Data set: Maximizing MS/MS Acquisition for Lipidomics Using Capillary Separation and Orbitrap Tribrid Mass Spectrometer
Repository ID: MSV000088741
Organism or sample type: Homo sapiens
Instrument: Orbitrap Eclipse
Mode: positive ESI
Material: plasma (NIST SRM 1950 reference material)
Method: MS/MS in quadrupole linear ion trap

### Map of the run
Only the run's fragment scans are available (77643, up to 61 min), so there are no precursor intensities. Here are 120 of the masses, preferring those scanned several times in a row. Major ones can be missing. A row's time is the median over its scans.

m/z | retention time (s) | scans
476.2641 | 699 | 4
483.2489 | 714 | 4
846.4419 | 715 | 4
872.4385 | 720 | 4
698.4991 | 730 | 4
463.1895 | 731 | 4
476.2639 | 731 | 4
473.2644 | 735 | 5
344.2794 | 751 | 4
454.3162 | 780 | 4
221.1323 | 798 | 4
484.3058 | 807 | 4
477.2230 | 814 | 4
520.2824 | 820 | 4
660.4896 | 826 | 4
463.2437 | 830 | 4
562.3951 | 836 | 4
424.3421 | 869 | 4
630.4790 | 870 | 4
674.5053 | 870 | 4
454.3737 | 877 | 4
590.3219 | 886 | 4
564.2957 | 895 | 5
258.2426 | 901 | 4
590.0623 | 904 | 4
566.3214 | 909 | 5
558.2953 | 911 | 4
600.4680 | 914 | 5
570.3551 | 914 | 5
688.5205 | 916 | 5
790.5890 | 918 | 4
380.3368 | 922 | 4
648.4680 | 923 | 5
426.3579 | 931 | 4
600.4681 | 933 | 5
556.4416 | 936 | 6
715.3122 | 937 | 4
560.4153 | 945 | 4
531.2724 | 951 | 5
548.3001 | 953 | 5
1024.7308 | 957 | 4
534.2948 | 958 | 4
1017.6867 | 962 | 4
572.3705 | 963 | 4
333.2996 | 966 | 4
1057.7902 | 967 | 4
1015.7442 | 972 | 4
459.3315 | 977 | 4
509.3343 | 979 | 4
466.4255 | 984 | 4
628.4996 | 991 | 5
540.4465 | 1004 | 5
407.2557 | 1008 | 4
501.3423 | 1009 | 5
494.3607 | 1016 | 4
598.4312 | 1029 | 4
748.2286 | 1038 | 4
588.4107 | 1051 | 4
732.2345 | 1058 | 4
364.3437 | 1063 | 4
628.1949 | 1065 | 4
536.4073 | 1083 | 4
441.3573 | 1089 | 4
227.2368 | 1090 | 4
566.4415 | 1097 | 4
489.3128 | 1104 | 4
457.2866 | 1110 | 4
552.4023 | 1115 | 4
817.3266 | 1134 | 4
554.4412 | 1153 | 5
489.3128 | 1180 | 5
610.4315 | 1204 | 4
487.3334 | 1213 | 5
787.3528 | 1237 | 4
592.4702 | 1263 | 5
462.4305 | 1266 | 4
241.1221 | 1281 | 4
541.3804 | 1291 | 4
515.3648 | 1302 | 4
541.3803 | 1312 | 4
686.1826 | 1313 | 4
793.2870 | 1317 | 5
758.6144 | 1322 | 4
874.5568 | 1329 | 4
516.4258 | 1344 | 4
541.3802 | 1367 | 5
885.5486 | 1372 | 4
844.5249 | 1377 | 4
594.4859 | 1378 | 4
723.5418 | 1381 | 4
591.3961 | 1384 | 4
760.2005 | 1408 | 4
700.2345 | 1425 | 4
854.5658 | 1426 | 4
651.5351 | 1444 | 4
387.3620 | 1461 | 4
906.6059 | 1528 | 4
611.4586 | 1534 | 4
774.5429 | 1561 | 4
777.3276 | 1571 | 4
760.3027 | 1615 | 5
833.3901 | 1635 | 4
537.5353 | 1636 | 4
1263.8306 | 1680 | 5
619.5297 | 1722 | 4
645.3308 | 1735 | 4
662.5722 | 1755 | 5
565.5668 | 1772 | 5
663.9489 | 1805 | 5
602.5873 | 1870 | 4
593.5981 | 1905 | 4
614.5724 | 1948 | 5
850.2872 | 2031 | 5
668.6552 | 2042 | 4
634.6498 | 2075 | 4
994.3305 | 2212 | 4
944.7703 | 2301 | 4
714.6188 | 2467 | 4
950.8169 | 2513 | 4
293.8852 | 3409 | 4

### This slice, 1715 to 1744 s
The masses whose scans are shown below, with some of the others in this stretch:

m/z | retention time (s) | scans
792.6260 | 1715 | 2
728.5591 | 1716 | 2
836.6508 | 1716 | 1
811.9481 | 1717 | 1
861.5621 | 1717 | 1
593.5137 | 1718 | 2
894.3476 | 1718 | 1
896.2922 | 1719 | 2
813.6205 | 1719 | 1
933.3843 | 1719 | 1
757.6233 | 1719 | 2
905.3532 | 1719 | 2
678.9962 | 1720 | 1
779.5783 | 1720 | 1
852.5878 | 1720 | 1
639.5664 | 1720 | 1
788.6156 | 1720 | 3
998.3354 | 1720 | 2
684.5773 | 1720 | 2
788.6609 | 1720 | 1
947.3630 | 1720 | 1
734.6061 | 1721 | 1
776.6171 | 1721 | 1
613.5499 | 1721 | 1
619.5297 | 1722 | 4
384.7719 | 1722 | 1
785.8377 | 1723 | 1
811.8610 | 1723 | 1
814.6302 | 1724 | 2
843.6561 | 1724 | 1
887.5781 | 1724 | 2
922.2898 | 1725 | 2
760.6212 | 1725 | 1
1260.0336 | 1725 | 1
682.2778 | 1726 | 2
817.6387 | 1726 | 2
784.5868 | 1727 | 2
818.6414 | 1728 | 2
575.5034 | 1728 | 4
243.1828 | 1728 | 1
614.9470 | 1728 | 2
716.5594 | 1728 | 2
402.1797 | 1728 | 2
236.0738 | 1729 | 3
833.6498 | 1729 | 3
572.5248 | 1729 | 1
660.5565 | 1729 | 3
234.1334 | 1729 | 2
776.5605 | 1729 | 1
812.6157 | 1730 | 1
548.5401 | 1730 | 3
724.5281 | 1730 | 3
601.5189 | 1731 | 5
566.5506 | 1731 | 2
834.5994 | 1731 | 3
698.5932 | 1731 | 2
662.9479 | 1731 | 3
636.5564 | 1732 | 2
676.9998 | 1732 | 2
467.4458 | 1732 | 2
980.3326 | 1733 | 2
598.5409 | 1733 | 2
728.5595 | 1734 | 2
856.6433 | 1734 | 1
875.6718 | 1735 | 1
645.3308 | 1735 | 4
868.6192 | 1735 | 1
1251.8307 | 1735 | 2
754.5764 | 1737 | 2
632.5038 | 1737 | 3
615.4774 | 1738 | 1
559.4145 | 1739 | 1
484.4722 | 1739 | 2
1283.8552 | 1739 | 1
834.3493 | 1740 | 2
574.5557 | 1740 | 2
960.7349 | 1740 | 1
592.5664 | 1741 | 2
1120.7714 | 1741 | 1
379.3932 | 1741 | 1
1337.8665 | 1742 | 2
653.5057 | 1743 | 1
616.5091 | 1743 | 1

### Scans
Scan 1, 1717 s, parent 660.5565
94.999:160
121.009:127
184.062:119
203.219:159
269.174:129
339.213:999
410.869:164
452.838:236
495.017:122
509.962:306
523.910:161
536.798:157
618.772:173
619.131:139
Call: Ion formula probably C41H74NO5+. This scan alone may not settle the call. Some main peaks are unassigned, so the spectrum may be mixed.

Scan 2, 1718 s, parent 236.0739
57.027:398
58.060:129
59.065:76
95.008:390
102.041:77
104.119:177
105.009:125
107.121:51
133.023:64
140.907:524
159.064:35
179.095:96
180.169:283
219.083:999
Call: Ion formula probably C12H14NO2S+. This scan alone may not settle the call. Some main peaks are unassigned, so the spectrum may be mixed.

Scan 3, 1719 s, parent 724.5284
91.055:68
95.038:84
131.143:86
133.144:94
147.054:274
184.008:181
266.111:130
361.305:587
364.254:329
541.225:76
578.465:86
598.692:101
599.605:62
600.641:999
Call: Ion formula probably C41H75NO7P+. This scan alone may not settle the call.

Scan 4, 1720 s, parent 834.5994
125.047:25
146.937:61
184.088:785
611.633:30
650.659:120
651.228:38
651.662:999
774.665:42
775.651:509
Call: Ion formula probably C48H85NO8P+. This scan alone may not settle the call.

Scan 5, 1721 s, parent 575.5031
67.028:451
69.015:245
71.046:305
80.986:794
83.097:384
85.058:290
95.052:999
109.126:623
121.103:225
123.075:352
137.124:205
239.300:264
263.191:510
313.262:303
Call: The ion is C37H67O4+. This scan alone may not settle the call.

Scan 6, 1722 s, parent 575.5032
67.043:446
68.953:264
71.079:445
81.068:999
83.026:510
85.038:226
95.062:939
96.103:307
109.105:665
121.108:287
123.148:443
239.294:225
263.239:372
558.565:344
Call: Ion formula probably C37H67O4+. Some main peaks are unassigned, so the spectrum may be mixed.

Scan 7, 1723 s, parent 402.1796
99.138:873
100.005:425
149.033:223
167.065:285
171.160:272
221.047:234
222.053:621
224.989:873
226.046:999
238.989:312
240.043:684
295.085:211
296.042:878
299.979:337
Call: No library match. No confident formula.

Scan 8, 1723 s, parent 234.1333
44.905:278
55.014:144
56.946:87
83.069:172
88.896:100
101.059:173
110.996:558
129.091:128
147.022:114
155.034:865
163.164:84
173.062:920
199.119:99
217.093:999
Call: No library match. No confident formula.

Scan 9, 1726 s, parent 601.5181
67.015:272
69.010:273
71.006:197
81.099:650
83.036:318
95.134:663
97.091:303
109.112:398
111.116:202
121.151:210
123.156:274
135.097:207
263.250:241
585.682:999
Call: The ion is C39H69O4+. This scan alone may not settle the call. Some main peaks are unassigned, so the spectrum may be mixed.

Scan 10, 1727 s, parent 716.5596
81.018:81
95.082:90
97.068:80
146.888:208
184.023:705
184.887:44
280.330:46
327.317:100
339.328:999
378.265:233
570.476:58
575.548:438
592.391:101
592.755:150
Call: Ion formula probably C40H79NO7P+. This scan alone may not settle the call.

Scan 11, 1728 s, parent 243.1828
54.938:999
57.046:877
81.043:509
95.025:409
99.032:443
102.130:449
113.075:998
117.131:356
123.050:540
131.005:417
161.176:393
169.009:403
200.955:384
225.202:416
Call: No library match. No confident formula.

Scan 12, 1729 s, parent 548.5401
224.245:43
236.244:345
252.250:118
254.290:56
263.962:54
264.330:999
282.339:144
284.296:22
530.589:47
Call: The ion is C36H70NO2+. This scan alone may not settle the call. Some main peaks are unassigned, so the spectrum may be mixed.

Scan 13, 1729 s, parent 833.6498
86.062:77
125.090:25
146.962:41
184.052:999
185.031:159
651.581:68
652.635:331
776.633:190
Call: Ion C47H91N2NaO6P+, likely [M+Na]+ of C47H91N2O6P; structure open. (p = 0.89) Class: Sphingolipids. This scan alone may not settle the call.

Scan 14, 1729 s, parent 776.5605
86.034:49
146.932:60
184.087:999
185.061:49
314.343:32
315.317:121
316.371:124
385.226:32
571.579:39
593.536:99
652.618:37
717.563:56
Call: Ion formula probably C45H79NO7P+. This scan alone may not settle the call. (p = 0.73).
Assigned peaks: 184.087 = C13H12O+•

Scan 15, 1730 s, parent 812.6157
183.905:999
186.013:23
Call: Ion formula probably C46H87NO8P+. Some main peaks are unassigned, so the spectrum may be mixed.

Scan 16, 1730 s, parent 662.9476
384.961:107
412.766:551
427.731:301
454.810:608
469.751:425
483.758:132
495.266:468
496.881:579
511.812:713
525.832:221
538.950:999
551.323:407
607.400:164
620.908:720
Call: Reads as inorganic or metal-containing ion. (p = 0.65)

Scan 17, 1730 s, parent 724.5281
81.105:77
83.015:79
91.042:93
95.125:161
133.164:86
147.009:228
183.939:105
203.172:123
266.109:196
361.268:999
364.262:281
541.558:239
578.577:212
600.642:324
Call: The ion is C41H75NO7P+.

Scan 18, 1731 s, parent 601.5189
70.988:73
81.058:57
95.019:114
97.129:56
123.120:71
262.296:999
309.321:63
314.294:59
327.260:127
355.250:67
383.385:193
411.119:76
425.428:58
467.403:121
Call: The ion is C39H69O4+. This scan alone may not settle the call. Some main peaks are unassigned, so the spectrum may be mixed.

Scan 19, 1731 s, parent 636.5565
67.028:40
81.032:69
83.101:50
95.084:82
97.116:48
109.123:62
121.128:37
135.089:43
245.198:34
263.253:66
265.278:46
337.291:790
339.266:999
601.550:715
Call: Ion formula probably C39H74NO5+.

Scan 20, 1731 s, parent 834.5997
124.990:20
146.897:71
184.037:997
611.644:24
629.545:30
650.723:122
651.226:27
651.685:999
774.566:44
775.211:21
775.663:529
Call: The ion is C48H85NO8P+. This scan alone may not settle the call. Some main peaks are unassigned, so the spectrum may be mixed.

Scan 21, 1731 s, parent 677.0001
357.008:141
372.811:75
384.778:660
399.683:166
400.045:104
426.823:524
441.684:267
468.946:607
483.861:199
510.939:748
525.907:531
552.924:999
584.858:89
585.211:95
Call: Reads as inorganic or metal-containing ion. (p = 0.65)

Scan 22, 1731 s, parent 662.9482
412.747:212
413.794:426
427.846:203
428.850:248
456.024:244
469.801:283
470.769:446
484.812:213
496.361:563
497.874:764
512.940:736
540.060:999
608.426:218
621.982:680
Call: Reads as inorganic or metal-containing ion. (p = 0.65)

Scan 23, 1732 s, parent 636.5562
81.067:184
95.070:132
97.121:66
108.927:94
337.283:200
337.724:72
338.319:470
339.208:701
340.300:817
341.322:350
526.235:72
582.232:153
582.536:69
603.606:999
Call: Ion formula probably C39H74NO5+.

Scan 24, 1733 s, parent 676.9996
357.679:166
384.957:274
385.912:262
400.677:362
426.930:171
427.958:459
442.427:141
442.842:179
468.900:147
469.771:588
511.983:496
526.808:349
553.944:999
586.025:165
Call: Reads as inorganic or metal-containing ion. (p = 0.65)

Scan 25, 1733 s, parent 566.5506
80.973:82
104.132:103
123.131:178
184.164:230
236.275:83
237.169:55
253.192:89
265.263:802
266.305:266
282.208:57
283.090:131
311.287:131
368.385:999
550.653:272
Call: The ion is C36H72NO3+. This scan alone may not settle the call. Some main peaks are unassigned, so the spectrum may be mixed.

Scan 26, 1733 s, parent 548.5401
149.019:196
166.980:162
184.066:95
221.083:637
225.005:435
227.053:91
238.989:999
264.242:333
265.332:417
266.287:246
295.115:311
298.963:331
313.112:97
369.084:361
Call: The ion is C36H70NO2+. This scan alone may not settle the call. Some main peaks are unassigned, so the spectrum may be mixed.

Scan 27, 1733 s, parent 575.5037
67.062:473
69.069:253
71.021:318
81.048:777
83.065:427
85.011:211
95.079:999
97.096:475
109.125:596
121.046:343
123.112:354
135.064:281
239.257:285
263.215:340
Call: The ion is C37H67O4+. This scan alone may not settle the call.

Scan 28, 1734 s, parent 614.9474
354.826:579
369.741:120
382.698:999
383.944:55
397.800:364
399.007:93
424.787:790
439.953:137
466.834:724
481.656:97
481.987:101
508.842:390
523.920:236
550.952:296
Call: Reads as inorganic or metal-containing ion. (p = 0.65)

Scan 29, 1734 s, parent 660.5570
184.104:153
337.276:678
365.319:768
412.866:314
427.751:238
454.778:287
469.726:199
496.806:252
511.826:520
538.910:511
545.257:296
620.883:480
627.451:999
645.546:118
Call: Ion formula probably C41H74NO5+. Some main peaks are unassigned, so the spectrum may be mixed.

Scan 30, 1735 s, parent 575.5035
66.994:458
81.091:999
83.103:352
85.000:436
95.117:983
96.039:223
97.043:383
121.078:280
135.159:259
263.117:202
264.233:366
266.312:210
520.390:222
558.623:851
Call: The ion is C37H67O4+. This scan alone may not settle the call. Some main peaks are unassigned, so the spectrum may be mixed.

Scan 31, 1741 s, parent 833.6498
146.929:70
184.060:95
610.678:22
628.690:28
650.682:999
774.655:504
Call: Ion C47H91N2NaO6P+, likely [M+Na]+ of C47H91N2O6P; structure open. This scan alone may not settle the call. (p = 0.89)

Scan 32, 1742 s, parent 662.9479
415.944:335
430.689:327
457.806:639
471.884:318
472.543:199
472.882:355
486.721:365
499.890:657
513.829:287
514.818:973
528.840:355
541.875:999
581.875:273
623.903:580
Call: Reads as inorganic or metal-containing ion. (p = 0.65)

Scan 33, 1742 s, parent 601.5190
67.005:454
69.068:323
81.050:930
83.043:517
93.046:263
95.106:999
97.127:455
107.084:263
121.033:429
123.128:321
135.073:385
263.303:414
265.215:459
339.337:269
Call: Ion formula probably C39H69O4+.

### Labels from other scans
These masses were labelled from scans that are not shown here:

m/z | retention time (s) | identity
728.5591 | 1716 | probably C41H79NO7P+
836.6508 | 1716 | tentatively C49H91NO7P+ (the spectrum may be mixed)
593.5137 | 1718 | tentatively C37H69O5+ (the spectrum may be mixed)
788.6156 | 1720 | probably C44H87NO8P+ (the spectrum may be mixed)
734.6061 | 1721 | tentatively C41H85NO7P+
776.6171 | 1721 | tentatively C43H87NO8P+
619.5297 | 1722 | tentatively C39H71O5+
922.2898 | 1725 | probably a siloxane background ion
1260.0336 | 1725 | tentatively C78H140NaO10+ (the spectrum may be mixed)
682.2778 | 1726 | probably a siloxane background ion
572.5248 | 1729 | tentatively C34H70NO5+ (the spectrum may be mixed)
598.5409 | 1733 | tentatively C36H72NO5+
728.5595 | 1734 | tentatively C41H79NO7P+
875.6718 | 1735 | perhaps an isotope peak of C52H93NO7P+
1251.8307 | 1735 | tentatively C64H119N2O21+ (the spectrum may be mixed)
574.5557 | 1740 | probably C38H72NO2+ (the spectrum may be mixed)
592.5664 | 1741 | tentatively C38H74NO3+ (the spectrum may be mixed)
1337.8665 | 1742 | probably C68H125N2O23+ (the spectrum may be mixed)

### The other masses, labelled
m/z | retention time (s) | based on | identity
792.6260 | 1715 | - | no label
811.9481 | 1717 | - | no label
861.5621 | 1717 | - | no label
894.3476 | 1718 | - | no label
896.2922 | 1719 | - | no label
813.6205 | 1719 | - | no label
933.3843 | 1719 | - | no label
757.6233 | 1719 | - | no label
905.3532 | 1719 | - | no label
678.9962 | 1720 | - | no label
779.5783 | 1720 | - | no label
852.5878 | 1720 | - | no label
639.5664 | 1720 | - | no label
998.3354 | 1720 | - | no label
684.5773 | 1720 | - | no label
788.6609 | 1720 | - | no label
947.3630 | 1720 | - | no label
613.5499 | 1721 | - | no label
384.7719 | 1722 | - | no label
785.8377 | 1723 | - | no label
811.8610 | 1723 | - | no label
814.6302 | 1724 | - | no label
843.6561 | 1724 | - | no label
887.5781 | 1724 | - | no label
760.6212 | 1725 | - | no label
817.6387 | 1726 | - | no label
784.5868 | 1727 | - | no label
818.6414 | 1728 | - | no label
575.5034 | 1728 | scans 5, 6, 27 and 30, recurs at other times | probably C37H67O4+ (perhaps background, or a peak's tail)
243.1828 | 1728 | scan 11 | no label
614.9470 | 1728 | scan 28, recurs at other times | probably an inorganic or metal-containing ion (perhaps background, or a peak's tail)
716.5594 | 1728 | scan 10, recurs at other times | tentatively C40H79NO7P+ (perhaps background, or a peak's tail)
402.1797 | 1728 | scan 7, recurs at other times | no label (perhaps background, or a peak's tail)
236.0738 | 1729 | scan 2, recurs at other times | tentatively C12H14NO2S+ (the spectrum may be mixed) (perhaps background, or a peak's tail)
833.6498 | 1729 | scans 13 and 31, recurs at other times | probably C47H91N2O6P [M+Na]+ (perhaps background, or a peak's tail)
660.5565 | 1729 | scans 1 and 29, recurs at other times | tentatively C41H74NO5+ (the spectrum may be mixed) (perhaps background, or a peak's tail)
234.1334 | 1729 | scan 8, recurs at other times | no label (perhaps background, or a peak's tail)
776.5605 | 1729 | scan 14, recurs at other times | tentatively C45H79NO7P+ (perhaps background, or a peak's tail)
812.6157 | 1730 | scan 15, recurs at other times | tentatively C46H87NO8P+ (the spectrum may be mixed) (perhaps background, or a peak's tail)
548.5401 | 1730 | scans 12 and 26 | probably C36H70NO2+ (the spectrum may be mixed)
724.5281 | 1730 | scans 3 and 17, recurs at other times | tentatively C41H75NO7P+ (perhaps background, or a peak's tail)
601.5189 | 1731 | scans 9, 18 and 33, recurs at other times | probably C39H69O4+ (the spectrum may be mixed) (perhaps background, or a peak's tail)
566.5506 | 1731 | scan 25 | probably C36H72NO3+ (the spectrum may be mixed)
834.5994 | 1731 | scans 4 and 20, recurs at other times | tentatively C48H85NO8P+ (perhaps background, or a peak's tail)
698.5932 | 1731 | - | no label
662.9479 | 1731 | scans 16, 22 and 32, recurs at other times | probably an inorganic or metal-containing ion (perhaps background, or a peak's tail)
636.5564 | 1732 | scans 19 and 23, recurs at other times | tentatively C39H74NO5+ (perhaps background, or a peak's tail)
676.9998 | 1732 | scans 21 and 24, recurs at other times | probably an inorganic or metal-containing ion (perhaps background, or a peak's tail)
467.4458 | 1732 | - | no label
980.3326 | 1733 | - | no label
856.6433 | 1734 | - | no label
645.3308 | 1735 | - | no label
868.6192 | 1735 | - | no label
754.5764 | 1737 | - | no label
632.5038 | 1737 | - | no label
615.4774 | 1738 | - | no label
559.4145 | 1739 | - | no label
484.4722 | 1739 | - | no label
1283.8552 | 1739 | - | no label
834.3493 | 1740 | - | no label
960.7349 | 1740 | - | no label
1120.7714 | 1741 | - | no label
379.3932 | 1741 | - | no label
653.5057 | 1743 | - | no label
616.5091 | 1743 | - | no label